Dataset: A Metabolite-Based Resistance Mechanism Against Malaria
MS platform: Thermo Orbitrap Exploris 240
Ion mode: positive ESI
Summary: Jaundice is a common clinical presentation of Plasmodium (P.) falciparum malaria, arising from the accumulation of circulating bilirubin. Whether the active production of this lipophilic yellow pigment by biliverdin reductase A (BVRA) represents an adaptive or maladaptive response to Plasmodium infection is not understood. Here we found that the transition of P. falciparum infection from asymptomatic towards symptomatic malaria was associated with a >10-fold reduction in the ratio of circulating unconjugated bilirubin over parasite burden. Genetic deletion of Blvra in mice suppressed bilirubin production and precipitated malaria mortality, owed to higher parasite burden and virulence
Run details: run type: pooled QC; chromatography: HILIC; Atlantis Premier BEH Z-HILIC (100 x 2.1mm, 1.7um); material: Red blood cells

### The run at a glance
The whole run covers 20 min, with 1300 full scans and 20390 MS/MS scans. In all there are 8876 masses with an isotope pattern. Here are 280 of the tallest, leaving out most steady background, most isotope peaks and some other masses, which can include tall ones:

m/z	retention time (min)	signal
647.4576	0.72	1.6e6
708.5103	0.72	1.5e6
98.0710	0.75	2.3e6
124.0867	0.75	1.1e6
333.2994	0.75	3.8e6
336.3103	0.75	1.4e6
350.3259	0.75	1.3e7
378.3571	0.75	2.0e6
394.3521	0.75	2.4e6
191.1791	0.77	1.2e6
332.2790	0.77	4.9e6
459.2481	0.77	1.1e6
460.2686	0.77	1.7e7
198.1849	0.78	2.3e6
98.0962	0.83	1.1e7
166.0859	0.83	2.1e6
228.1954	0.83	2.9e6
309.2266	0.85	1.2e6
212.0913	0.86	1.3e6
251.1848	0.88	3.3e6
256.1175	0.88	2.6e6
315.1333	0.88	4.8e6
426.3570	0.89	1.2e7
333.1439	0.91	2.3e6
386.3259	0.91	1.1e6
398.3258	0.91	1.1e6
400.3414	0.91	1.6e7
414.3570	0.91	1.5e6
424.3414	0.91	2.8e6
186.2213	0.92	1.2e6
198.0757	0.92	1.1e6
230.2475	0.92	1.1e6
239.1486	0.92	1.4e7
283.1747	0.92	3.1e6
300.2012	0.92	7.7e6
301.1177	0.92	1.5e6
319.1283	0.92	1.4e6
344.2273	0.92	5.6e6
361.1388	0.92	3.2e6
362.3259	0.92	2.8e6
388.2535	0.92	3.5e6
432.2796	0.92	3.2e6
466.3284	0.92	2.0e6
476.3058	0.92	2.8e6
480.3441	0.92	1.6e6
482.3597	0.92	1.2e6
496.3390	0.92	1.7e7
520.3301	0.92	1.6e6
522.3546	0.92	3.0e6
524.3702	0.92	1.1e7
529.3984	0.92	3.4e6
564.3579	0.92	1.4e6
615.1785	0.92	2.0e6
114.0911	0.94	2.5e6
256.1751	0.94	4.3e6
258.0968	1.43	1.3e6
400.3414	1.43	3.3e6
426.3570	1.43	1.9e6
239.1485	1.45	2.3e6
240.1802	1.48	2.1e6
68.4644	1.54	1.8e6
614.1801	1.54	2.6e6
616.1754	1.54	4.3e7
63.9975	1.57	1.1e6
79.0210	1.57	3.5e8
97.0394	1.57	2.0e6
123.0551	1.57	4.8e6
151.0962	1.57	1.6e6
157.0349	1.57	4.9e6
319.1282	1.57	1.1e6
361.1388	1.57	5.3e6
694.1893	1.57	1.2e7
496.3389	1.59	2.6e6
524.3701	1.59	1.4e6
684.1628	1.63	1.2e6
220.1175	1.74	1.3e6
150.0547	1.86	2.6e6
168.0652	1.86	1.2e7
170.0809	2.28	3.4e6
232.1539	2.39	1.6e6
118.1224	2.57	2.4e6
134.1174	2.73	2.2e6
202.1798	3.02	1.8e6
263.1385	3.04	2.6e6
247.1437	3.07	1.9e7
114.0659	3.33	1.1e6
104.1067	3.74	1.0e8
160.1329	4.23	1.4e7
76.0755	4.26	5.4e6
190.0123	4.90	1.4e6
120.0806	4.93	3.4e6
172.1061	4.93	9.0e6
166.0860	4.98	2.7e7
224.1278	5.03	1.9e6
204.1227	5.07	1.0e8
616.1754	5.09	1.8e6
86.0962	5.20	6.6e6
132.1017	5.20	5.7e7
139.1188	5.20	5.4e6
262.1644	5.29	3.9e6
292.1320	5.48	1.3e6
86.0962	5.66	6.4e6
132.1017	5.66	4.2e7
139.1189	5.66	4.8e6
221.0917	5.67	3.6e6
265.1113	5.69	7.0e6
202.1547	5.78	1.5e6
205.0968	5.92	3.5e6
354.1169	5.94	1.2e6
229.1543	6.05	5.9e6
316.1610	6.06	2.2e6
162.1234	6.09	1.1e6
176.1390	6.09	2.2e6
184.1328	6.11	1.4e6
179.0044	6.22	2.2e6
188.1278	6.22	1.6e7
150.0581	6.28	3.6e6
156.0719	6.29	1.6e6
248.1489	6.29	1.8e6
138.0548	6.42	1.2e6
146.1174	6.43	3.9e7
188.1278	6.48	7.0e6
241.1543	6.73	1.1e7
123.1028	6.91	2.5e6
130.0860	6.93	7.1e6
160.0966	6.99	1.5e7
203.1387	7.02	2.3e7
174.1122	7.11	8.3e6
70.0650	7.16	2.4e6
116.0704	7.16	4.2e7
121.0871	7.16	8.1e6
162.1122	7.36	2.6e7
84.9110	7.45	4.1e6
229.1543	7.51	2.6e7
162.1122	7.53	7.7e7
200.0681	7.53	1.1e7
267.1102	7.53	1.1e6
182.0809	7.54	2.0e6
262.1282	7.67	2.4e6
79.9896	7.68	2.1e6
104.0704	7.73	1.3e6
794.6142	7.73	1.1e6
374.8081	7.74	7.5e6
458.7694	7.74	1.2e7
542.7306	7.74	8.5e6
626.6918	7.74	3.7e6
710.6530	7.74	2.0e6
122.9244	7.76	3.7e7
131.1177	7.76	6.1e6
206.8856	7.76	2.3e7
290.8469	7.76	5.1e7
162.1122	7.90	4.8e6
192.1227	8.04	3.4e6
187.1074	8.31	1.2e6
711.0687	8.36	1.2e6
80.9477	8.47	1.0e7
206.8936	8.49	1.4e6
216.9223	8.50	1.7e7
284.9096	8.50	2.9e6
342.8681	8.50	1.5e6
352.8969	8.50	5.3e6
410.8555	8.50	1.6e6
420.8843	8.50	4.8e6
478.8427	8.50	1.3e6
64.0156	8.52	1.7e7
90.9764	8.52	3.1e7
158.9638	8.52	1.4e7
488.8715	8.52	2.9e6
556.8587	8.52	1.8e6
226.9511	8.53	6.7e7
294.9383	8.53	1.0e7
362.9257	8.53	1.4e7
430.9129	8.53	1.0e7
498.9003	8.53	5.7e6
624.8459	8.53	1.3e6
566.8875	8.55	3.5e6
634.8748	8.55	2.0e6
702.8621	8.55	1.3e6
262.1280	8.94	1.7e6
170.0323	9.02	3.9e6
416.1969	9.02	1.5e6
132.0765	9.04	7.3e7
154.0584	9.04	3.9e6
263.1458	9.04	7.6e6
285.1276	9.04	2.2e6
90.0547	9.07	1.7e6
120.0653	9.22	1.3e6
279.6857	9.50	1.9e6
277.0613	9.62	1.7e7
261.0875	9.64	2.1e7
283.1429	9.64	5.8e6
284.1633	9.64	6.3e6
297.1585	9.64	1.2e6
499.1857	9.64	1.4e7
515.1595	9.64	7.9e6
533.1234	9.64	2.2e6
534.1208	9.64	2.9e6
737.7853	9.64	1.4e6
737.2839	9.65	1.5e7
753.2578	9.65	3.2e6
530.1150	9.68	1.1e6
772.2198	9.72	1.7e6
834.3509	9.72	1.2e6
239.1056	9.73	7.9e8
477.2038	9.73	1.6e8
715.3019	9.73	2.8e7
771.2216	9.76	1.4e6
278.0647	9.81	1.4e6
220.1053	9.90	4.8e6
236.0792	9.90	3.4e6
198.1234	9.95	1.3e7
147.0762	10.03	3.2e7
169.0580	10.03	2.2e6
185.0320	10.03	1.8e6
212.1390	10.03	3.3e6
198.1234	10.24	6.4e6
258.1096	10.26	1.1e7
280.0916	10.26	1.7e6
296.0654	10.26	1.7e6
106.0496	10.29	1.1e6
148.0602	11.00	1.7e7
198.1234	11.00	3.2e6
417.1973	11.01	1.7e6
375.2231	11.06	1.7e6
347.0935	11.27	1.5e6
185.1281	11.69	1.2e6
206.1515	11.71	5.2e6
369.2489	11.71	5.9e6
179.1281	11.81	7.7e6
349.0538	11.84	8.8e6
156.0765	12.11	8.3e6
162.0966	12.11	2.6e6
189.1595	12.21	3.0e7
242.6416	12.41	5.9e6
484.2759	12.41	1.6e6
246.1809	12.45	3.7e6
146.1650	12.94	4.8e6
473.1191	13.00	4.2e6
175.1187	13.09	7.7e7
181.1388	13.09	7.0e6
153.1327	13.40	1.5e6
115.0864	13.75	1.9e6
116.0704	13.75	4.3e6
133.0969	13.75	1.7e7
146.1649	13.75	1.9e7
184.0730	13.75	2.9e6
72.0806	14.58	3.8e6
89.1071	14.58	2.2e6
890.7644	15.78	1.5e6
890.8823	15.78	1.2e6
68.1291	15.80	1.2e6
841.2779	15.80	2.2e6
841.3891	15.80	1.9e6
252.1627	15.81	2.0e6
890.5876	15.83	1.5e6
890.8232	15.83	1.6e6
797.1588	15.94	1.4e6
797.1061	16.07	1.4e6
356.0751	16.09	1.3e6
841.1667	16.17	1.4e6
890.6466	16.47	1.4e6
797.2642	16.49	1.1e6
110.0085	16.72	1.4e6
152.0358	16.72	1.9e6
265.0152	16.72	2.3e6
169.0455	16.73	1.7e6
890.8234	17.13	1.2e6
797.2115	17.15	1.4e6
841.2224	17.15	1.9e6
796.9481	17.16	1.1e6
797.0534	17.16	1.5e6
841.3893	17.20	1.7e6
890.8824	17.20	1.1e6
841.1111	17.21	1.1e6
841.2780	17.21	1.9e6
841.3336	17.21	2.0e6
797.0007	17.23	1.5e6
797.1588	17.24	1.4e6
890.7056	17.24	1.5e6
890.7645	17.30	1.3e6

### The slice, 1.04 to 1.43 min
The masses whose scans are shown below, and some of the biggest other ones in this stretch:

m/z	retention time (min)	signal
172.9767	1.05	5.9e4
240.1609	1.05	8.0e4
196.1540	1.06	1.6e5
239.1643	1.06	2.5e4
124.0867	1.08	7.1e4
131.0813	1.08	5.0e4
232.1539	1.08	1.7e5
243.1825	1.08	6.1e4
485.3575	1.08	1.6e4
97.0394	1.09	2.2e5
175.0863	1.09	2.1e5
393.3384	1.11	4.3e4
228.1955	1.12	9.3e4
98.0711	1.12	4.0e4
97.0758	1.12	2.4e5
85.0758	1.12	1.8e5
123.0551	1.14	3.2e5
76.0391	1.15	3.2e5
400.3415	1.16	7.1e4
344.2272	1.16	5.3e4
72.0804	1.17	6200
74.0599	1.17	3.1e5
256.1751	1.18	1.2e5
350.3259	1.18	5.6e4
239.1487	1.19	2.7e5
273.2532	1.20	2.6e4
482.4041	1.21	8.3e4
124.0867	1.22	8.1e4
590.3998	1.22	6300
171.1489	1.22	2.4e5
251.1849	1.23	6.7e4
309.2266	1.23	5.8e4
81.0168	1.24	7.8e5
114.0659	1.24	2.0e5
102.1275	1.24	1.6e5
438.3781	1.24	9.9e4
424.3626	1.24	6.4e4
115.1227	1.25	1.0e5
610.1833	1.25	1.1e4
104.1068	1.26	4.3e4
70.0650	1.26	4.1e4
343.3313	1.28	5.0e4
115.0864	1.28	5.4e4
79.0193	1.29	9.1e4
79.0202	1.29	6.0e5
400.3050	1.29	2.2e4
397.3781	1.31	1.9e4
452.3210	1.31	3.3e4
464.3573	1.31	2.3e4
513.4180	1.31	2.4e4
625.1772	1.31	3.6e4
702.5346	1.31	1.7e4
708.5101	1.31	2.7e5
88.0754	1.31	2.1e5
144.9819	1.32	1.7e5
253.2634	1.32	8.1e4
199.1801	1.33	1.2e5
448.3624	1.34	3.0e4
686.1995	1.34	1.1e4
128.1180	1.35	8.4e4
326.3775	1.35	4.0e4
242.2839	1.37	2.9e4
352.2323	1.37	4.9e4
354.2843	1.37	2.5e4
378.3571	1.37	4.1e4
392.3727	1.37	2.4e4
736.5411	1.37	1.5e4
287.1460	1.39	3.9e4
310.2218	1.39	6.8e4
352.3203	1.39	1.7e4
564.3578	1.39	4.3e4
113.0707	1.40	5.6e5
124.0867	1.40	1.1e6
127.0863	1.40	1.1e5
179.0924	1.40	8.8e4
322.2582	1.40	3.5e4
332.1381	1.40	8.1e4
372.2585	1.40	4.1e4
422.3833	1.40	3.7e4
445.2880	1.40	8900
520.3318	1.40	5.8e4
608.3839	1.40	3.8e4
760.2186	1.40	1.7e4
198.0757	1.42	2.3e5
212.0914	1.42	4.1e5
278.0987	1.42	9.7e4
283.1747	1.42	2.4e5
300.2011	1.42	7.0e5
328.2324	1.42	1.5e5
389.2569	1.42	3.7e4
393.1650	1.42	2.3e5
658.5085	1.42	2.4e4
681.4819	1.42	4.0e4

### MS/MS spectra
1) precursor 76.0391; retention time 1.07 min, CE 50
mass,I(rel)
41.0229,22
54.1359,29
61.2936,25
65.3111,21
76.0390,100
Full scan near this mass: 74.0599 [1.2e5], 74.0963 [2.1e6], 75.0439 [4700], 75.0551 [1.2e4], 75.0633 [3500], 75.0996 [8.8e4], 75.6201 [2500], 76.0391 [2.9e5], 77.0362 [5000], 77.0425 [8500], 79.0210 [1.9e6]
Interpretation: Ion formula probably C2H6NO2+. This scan alone may not settle the call.

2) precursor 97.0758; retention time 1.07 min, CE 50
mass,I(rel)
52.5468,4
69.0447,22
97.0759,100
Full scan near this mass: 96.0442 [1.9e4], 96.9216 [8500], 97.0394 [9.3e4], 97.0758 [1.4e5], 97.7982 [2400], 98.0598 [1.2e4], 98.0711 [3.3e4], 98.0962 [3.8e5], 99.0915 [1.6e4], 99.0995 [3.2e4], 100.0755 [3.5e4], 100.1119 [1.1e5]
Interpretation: C5H9N2+; most likely C5H8N2 as [M+H]+. No structure assigned. This scan alone may not settle the call.
Peaks: 97.0759 C5H9N2+ (precursor); 69.0447 C3H5N2+ loss of C2H4

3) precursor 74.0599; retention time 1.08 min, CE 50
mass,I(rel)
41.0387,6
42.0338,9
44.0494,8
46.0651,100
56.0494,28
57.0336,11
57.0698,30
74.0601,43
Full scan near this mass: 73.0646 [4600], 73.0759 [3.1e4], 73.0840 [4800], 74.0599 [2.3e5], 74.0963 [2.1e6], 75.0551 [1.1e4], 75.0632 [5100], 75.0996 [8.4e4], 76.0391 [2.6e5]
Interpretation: C3H8NO+; most likely C3H7NO as [M+H]+. No structure assigned. The spectrum may be mixed.
Peaks: 74.0601 C3H8NO+ (precursor); 57.0336 C3H5O+ loss of NH3; 56.0494 C3H6N+ loss of H2O; 46.0651 C2H8N+ loss of CO; 44.0494 C2H6N+ loss of CH2O; 42.0338 C2H4N+ loss of CH4O
Structure candidates for C3H7NO [M+H]+, most likely first: Dimethylformamide, CN(C)C=O (49%); N-Methylacetamide, CNC(C)=O (11%); not listed (40%)

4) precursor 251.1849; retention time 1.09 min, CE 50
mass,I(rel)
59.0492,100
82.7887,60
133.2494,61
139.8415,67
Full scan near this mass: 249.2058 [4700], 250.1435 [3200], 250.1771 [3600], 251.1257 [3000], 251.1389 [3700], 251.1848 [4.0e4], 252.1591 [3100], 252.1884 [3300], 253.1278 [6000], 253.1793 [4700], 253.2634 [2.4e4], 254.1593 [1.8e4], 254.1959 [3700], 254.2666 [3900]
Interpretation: Ion formula C12H27O5+; adduct and structure open. This scan alone may not settle the call. Some main peaks are unassigned, so the spectrum may be mixed.

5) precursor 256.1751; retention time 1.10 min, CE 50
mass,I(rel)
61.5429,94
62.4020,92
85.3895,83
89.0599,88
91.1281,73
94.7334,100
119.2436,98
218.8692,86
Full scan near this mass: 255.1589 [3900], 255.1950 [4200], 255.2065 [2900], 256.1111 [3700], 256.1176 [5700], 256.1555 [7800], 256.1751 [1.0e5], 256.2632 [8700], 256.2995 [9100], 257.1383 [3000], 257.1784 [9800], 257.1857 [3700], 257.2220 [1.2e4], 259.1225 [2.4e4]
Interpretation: Ion formula C10H26NO6+; adduct and structure open. This scan alone may not settle the call. Some main peaks are unassigned, so the spectrum may be mixed.

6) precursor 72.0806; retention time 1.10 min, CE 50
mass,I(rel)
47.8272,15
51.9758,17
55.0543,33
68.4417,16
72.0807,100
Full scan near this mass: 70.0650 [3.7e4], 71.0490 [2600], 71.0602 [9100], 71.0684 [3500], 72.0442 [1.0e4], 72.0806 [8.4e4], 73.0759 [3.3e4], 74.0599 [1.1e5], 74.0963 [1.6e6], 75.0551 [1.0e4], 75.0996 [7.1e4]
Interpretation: Ion formula C4H10N+; adduct and structure open. This scan alone may not settle the call.

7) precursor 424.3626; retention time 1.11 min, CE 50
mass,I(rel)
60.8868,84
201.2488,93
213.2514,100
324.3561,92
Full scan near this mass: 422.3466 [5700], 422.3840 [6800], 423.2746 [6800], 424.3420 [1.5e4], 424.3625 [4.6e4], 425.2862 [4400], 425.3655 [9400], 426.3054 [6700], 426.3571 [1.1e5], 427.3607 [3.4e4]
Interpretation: Ion formula probably C22H50NO6+. This scan alone may not settle the call. Some main peaks are unassigned, so the spectrum may be mixed.

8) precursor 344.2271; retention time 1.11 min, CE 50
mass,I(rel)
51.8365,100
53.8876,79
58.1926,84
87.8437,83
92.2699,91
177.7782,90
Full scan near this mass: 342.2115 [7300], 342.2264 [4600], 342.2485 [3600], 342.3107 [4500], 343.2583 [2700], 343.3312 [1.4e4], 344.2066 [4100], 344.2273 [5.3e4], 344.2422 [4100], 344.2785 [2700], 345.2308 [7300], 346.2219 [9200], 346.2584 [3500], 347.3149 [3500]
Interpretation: Ion formula C14H34NO8+; adduct and structure open. This scan alone may not settle the call. Some main peaks are unassigned, so the spectrum may be mixed.

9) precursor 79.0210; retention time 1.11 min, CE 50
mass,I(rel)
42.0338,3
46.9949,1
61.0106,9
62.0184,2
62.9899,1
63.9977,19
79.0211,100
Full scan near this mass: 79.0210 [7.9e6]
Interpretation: [M+H]+ of C2H6OS, probably Dimethyl sulfoxide, C[S+](C)[O-].
Peaks: 79.0211 C2H7OS+ (precursor); 61.0106 C2H5S+ loss of H2O
Structure candidates for C2H6OS [M+H]+, most likely first: Dimethyl sulfoxide, C[S+](C)[O-] (77%); not listed (23%)

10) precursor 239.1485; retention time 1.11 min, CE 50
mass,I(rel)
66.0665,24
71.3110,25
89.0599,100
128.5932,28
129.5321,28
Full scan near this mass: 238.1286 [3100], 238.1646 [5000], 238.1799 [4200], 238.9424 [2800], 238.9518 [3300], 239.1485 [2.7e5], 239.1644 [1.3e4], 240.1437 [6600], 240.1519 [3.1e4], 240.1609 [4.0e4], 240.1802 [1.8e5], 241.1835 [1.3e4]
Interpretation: Ion formula C10H23O6+; adduct and structure open. This scan alone may not settle the call.

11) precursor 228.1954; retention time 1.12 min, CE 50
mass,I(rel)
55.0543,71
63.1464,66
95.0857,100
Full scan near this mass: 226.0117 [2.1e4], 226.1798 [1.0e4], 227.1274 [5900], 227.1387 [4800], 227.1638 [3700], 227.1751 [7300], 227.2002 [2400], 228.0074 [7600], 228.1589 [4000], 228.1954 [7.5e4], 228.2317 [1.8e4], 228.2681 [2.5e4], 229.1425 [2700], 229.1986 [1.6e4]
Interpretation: Ion formula C13H26NO2+; adduct and structure open. This scan alone may not settle the call.
Peaks: 95.0857 C7H11+ loss of C6H15NO2; 55.0543 C4H7+ loss of C9H19NO2

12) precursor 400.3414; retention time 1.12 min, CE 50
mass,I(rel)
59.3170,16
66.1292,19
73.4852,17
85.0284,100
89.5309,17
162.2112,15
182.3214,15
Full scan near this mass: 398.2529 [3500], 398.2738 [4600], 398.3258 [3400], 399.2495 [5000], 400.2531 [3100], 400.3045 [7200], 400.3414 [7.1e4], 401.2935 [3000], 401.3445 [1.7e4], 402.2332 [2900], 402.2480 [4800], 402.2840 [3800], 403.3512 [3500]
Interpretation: Ion formula C23H46NO4+; adduct and structure open. This scan alone may not settle the call. Some main peaks are unassigned, so the spectrum may be mixed.

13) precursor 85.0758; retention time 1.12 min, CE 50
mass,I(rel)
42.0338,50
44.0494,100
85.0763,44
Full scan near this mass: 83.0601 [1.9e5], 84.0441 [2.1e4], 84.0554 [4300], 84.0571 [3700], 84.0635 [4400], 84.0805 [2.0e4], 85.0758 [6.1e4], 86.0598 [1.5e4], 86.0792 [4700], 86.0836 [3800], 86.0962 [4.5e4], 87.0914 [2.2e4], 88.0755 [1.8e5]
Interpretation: Ion formula C4H9N2+; adduct and structure open.
Peaks: 85.0763 C4H9N2+ (precursor); 44.0494 C2H6N+ loss of C2H3N; 42.0338 C2H4N+ loss of C2H5N

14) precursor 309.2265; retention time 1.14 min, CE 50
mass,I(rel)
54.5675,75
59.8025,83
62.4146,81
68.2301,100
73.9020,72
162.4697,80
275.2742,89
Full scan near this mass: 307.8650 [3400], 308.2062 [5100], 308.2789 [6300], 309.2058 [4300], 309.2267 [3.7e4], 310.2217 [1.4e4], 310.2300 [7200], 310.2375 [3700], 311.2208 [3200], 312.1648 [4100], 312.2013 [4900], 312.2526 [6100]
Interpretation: Ion formula probably C15H33O6+. This scan alone may not settle the call. Some main peaks are unassigned, so the spectrum may be mixed.

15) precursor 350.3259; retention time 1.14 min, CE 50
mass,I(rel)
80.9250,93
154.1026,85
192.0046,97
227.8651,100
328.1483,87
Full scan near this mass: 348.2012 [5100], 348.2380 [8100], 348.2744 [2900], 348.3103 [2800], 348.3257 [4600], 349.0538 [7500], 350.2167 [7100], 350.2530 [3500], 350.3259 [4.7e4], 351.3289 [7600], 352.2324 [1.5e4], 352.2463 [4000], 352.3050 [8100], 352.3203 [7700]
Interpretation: Ion formula probably C19H44NO4+. Another ion of the same compound would help confirm this. Some main peaks are unassigned, so the spectrum may be mixed.

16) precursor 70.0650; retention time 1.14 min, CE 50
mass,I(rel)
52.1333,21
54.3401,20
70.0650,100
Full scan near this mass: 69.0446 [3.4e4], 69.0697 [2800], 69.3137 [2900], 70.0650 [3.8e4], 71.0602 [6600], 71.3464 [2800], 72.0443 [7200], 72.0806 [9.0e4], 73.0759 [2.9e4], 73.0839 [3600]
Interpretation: Ion formula probably C4H8N+. Possibly formed in the source.

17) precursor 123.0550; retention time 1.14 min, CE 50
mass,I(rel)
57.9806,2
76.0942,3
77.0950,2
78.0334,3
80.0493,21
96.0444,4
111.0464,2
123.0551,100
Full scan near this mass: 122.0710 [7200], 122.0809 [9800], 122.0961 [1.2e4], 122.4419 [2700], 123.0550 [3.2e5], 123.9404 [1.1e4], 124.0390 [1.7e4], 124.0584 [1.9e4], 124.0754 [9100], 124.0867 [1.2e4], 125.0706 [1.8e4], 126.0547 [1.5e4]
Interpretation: [M+H]+ of C6H6N2O; probably Nicotinamide, NC(=O)c1cccnc1 or a near isomer. Likely class: Pyridines and derivatives.
Peaks: 123.0551 C6H7N2O+ (precursor); 96.0444 C5H6NO+ loss of HCN; 80.0493 C5H6N+ loss of HNCO; 78.0334 C5H4N+ loss of CH3NO
Structure candidates for C6H6N2O [M+H]+, most likely first: Nicotinamide, NC(=O)c1cccnc1 (43%); not listed (57%)

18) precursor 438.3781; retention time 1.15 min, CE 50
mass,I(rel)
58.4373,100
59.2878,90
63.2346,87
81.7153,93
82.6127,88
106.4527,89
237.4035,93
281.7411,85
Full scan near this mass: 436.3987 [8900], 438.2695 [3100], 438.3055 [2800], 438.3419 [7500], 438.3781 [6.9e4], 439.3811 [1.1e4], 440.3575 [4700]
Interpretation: Ion formula C23H52NO6+; adduct and structure open. This scan alone may not settle the call. Some main peaks are unassigned, so the spectrum may be mixed.

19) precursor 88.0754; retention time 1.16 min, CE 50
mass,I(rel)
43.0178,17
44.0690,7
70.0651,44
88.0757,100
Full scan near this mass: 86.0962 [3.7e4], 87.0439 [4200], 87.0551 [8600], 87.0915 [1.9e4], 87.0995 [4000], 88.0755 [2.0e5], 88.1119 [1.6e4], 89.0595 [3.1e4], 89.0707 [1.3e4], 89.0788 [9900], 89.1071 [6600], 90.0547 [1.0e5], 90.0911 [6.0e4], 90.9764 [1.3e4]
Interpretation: C4H10NO+; most likely C4H9NO as [M+H]+. No structure assigned.
Peaks: 88.0757 C4H10NO+ (precursor); 70.0651 C4H8N+ loss of H2O; 43.0178 C2H3O+ loss of C2H7N
Structure candidates for C4H9NO [M+H]+, most likely first: 2-(1-Aziridinyl)ethanol, OCCN1CC1 (14%); not listed (86%)

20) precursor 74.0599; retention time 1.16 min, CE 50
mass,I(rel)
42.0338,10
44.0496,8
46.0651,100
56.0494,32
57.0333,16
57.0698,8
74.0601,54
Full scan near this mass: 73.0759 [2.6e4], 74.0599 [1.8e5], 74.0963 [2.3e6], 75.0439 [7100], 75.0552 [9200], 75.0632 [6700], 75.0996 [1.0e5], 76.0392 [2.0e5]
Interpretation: C3H8NO+; most likely C3H7NO as [M+H]+. No structure assigned. This scan alone may not settle the call. The spectrum may be mixed.
Peaks: 74.0601 C3H8NO+ (precursor); 57.0333 C3H5O+ loss of NH3; 56.0494 C3H6N+ loss of H2O; 46.0651 C2H8N+ loss of CO; 44.0496 C2H6N+ loss of CH2O; 42.0338 C2H4N+ loss of CH4O
Structure candidates for C3H7NO [M+H]+, most likely first: Dimethylformamide, CN(C)C=O (44%); N-Methylacetamide, CNC(C)=O (10%); not listed (46%)

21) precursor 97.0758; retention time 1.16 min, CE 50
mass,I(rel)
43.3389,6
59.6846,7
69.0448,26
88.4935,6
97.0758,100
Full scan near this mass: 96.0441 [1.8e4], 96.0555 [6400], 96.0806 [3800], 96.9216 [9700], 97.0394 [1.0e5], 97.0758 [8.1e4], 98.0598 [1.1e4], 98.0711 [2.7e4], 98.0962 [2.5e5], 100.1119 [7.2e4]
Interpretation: C5H9N2+; most likely C5H8N2 as [M+H]+. No structure assigned. This scan alone may not settle the call. The spectrum may be mixed.
Peaks: 97.0758 C5H9N2+ (precursor); 69.0448 C3H5N2+ loss of C2H4
Structure candidates for C5H8N2 [M+H]+, most likely first: 1-ethylimidazole, CCn1ccnc1 (12%); 5-ethyl-1H-imidazole, CCc1cnc[nH]1 (5%); 2-ethyl-1H-imidazole, CCc1ncc[nH]1 (5%); not listed (78%)

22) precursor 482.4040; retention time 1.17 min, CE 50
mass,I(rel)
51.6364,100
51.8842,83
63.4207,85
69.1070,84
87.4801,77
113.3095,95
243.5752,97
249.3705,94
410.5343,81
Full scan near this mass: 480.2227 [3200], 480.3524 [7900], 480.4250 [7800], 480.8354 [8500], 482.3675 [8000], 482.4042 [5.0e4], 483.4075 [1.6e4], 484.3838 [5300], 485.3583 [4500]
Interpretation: Ion formula probably C25H56NO7+. This scan alone may not settle the call. Some main peaks are unassigned, so the spectrum may be mixed.

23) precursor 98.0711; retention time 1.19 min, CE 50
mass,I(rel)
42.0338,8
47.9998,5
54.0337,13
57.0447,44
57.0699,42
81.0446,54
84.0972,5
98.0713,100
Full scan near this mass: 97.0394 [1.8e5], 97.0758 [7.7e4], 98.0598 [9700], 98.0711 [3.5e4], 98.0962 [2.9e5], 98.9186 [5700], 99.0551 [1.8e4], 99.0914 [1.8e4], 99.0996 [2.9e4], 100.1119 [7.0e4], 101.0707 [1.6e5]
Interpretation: Ion formula C4H8N3+; adduct and structure open.
Peaks: 98.0713 C4H8N3+ (precursor); 81.0446 C4H5N2+ loss of NH3; 57.0447 C2H5N2+ loss of C2H3N; 54.0337 C3H4N+ loss of CH4N2; 42.0338 C2H4N+ loss of C2H4N2

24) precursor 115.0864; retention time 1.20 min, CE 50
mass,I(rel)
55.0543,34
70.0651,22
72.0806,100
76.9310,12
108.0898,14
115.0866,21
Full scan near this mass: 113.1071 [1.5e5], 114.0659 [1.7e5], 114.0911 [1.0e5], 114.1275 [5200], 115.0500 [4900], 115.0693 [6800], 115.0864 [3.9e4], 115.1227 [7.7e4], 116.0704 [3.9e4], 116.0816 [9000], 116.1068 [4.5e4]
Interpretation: C5H11N2O+; most likely C5H10N2O as [M+H]+. No structure assigned.
Peaks: 115.0866 C5H11N2O+ (precursor); 72.0806 C4H10N+ loss of HNCO; 70.0651 C4H8N+ loss of CH3NO; 55.0543 C4H7+ loss of CH4N2O
Structure candidates, most likely first: 2-imino-3-methylbutanamide, CC(C)C(=N)C(N)=O as [M+H]+ (15%); Hydroxyaminovaline, CC(C)C(N)C(=O)NO as [M+H-H2O]+ (8%); not listed (77%)

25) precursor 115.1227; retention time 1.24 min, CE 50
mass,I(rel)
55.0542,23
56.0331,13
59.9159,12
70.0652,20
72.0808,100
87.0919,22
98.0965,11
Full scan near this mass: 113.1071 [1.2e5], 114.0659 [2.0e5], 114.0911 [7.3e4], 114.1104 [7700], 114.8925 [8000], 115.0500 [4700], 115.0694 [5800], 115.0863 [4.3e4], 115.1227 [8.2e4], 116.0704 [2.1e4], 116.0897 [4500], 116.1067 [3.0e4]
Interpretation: C6H15N2+; most likely C6H14N2 as [M+H]+. No structure assigned.
Peaks: 98.0965 C6H12N+ loss of NH3; 87.0919 C4H11N2+ loss of C2H4; 72.0808 C4H10N+ loss of C2H5N; 70.0652 C4H8N+ loss of C2H7N; 55.0542 C4H7+ loss of C2H8N2
Structure candidates for C6H14N2 [M+H]+, most likely first: 2,4,5-trimethylimidazolidine, CC1NC(C)C(C)N1 (5%); 2-methyl-1,3-diazepane, CC1NCCCCN1 (4%); N'-ethenylbutane-1,4-diamine, C=CNCCCCN (4%); 2-(aziridin-1-yl)-2-methylpropan-1-amine, CC(C)(CN)N1CC1 (3%); not listed (84%)

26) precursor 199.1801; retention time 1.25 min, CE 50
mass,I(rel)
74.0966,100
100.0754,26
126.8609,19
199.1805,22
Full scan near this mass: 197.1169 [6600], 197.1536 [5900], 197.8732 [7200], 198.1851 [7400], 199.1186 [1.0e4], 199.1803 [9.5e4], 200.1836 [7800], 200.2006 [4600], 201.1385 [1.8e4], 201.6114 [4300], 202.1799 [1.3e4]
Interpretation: C11H23N2O+; most likely C11H22N2O as [M+H]+. No structure assigned. Likely class: Organic carbonic acids and derivatives.
Peaks: 199.1805 C11H23N2O+ (precursor); 100.0754 C5H10NO+ loss of C6H13N; 74.0966 C4H12N+ loss of C7H11NO
Structure candidates for C11H22N2O [M+H]+, most likely first: 3-cyclohexyl-1,1-diethylurea, CCN(CC)C(=O)NC1CCCCC1 (37%); not listed (63%)

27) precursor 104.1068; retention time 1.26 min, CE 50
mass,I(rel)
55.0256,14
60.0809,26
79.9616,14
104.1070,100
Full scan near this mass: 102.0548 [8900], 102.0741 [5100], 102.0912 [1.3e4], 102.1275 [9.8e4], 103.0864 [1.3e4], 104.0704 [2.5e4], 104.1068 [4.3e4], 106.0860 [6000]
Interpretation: Ion formula C5H14NO+; adduct and structure open.

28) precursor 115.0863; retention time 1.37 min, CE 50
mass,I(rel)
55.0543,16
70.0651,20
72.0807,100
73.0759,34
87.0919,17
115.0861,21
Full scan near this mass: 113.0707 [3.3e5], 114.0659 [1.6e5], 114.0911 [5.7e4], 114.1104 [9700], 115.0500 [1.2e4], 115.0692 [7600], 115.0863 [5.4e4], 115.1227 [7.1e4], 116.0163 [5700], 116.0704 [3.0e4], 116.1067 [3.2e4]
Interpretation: Ion formula C5H11N2O+; adduct and structure open. The spectrum may be mixed.
Peaks: 115.0861 C5H11N2O+ (precursor); 87.0919 C4H11N2+ loss of CO; 73.0759 C3H9N2+ loss of C2H2O; 72.0807 C4H10N+ loss of HNCO; 70.0651 C4H8N+ loss of CH3NO; 55.0543 C4H7+ loss of CH4N2O
Structure candidates, most likely first: Hydroxyaminovaline, CC(C)C(N)C(=O)NO as [M+H-H2O]+ (25%); 4-propan-2-yldiazetidin-3-one, CC(C)C1NNC1=O as [M+H]+ (4%); not listed (71%)

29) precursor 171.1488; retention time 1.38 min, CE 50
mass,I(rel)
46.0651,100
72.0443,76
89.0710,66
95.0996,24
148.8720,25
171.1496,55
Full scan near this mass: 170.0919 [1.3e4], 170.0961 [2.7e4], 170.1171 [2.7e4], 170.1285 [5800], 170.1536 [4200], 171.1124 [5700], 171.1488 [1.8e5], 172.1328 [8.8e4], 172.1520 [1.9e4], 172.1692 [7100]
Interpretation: C9H19N2O+; most likely C9H18N2O as [M+H]+. No structure assigned. Likely class: Organic carbonic acids and derivatives.
Peaks: 171.1496 C9H19N2O+ (precursor); 89.0710 C3H9N2O+ loss of C6H10; 72.0443 C3H6NO+ loss of C6H13N; 46.0651 C2H8N+ loss of C7H11NO
Structure candidates for C9H18N2O [M+H]+, most likely first: 3-Cyclohexyl-1,1-dimethylurea, CN(C)C(=O)NC1CCCCC1 (10%); 1-Cyclohexyl-3-ethylurea, CCNC(=O)NC1CCCCC1 (4%); not listed (86%)

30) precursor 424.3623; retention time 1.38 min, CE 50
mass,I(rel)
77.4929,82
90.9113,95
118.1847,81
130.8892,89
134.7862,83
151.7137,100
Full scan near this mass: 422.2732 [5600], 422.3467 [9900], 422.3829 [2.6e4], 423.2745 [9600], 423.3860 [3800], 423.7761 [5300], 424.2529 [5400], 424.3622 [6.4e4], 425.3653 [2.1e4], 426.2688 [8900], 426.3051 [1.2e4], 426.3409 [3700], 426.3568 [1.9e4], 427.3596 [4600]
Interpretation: Ion formula probably C22H50NO6+. This scan alone may not settle the call. Some main peaks are unassigned, so the spectrum may be mixed.

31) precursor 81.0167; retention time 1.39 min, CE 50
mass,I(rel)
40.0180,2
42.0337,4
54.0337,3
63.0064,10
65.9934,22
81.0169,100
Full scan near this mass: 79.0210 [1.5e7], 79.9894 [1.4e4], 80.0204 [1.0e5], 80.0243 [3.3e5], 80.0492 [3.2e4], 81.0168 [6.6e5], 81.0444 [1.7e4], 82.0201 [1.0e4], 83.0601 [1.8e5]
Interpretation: Precursor loses H2O to 63.0064. Fragments with one fitting formula: 42.0337 C2H4N+.

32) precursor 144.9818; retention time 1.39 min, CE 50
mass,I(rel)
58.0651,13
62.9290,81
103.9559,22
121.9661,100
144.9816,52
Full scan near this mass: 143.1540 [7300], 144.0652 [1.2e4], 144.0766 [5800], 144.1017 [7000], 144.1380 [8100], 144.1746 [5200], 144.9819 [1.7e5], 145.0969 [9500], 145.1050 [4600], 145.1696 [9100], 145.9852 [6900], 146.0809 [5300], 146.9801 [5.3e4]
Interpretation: Likely inorganic or metal-containing ion.

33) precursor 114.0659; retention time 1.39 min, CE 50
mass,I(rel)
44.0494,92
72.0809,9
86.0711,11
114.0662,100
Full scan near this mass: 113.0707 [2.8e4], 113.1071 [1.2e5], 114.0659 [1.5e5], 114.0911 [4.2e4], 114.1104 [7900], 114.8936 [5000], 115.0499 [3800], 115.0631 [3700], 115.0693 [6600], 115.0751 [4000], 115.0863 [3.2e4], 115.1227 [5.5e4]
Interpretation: [M+H]+ of C4H7N3O, probably Creatinine, CN1CC(=O)NC1=N. Likely class: Carboxylic acids and derivatives.
Peaks: 114.0662 C4H8N3O+ (precursor); 86.0711 C3H8N3+ loss of CO; 44.0494 C2H6N+ loss of C2H2N2O
Structure candidates for C4H7N3O [M+H]+, most likely first: Creatinine, CN1CC(=O)NC1=N (87%); not listed (13%)

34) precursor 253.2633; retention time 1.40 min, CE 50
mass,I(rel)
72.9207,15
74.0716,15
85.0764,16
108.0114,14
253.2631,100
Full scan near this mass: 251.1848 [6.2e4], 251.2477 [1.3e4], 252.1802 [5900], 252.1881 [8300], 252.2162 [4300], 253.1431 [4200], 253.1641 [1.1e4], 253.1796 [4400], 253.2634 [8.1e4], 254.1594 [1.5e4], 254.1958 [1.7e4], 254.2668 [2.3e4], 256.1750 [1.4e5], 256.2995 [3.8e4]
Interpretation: Ion formula probably C16H33N2+. This scan alone may not settle the call.

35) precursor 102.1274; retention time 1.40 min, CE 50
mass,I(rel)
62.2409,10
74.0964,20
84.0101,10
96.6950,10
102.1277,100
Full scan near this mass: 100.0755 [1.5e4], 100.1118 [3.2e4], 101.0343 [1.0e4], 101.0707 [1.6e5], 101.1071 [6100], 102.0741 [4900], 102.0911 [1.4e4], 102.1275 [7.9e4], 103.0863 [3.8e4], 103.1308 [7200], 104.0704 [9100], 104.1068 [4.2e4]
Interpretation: Ion formula C6H16N+; adduct and structure open. This scan alone may not settle the call.

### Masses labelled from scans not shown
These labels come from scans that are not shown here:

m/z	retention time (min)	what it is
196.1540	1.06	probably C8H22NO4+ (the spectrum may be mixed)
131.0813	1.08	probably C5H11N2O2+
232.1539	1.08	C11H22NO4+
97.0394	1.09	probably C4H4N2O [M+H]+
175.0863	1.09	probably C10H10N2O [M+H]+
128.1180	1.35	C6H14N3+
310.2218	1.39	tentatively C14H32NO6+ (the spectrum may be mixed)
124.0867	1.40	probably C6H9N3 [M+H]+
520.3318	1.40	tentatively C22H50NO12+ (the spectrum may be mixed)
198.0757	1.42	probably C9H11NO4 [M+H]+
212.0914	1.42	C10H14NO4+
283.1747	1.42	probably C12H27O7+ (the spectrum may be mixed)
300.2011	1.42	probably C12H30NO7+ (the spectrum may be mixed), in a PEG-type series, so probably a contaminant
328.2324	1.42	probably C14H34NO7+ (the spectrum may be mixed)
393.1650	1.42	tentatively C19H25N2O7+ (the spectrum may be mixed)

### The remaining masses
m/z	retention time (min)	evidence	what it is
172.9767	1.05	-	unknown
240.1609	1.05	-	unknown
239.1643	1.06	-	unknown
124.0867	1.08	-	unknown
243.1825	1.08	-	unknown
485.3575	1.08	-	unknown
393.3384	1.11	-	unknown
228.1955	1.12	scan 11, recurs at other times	probably C13H26NO2+ (perhaps background, or a peak's tail)
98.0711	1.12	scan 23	C4H8N3+
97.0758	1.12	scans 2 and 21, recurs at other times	probably C5H8N2 [M+H]+ (perhaps background, or a peak's tail)
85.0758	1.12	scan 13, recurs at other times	C4H9N2+ (perhaps background, or a peak's tail)
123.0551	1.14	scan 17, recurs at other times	likely Nicotinamide or an isomer, C6H6N2O [M+H]+ (perhaps background, or a peak's tail)
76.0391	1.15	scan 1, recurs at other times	tentatively C2H6NO2+ (perhaps background, or a peak's tail)
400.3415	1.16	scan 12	probably C23H46NO4+ (the spectrum may be mixed)
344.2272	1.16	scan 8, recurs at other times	probably C14H34NO8+ (the spectrum may be mixed) (perhaps background, or a peak's tail)
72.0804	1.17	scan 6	probably C4H10N+
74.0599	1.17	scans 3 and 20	probably C3H7NO [M+H]+ (the spectrum may be mixed)
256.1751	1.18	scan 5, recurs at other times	probably C10H26NO6+ (the spectrum may be mixed) (perhaps background, or a peak's tail)
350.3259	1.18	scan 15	tentatively C19H44NO4+ (the spectrum may be mixed)
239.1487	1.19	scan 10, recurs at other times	probably C10H23O6+ (perhaps background, or a peak's tail)
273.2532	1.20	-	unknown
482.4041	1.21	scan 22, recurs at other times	tentatively C25H56NO7+ (the spectrum may be mixed) (perhaps background, or a peak's tail)
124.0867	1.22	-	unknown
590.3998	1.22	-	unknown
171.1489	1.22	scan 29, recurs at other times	probably C9H18N2O [M+H]+ (perhaps background, or a peak's tail)
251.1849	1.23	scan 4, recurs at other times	probably C12H27O5+ (the spectrum may be mixed) (perhaps background, or a peak's tail)
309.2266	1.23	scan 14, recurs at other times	tentatively C15H33O6+ (the spectrum may be mixed) (perhaps background, or a peak's tail)
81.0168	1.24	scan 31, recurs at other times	unknown (perhaps background, or a peak's tail)
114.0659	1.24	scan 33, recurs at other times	likely Creatinine, C4H7N3O [M+H]+ (perhaps background, or a peak's tail)
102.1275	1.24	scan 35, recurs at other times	probably C6H16N+ (perhaps background, or a peak's tail)
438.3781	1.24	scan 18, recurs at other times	probably C23H52NO6+ (the spectrum may be mixed) (perhaps background, or a peak's tail)
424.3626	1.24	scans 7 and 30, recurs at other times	tentatively C22H50NO6+ (the spectrum may be mixed) (perhaps background, or a peak's tail)
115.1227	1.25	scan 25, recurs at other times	probably C6H14N2 [M+H]+ (perhaps background, or a peak's tail)
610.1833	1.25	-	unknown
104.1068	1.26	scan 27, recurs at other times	probably C5H14NO+ (perhaps background, or a peak's tail)
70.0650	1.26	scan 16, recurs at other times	tentatively C4H8N+ (perhaps background, or a peak's tail)
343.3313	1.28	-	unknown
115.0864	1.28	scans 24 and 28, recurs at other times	probably C5H10N2O [M+H]+ (perhaps background, or a peak's tail)
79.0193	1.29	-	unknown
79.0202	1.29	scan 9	likely Dimethyl sulfoxide, C2H6OS [M+H]+, usually a lab contaminant
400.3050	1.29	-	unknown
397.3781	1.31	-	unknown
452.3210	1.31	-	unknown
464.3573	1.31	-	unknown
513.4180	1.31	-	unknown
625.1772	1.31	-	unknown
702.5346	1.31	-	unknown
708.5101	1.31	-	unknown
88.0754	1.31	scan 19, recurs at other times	probably C4H9NO [M+H]+ (perhaps background, or a peak's tail)
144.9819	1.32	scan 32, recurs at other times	probably an inorganic or metal-containing ion (perhaps background, or a peak's tail)
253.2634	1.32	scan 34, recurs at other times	tentatively C16H33N2+ (perhaps background, or a peak's tail)
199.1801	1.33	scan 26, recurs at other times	probably C11H22N2O [M+H]+ (perhaps background, or a peak's tail)
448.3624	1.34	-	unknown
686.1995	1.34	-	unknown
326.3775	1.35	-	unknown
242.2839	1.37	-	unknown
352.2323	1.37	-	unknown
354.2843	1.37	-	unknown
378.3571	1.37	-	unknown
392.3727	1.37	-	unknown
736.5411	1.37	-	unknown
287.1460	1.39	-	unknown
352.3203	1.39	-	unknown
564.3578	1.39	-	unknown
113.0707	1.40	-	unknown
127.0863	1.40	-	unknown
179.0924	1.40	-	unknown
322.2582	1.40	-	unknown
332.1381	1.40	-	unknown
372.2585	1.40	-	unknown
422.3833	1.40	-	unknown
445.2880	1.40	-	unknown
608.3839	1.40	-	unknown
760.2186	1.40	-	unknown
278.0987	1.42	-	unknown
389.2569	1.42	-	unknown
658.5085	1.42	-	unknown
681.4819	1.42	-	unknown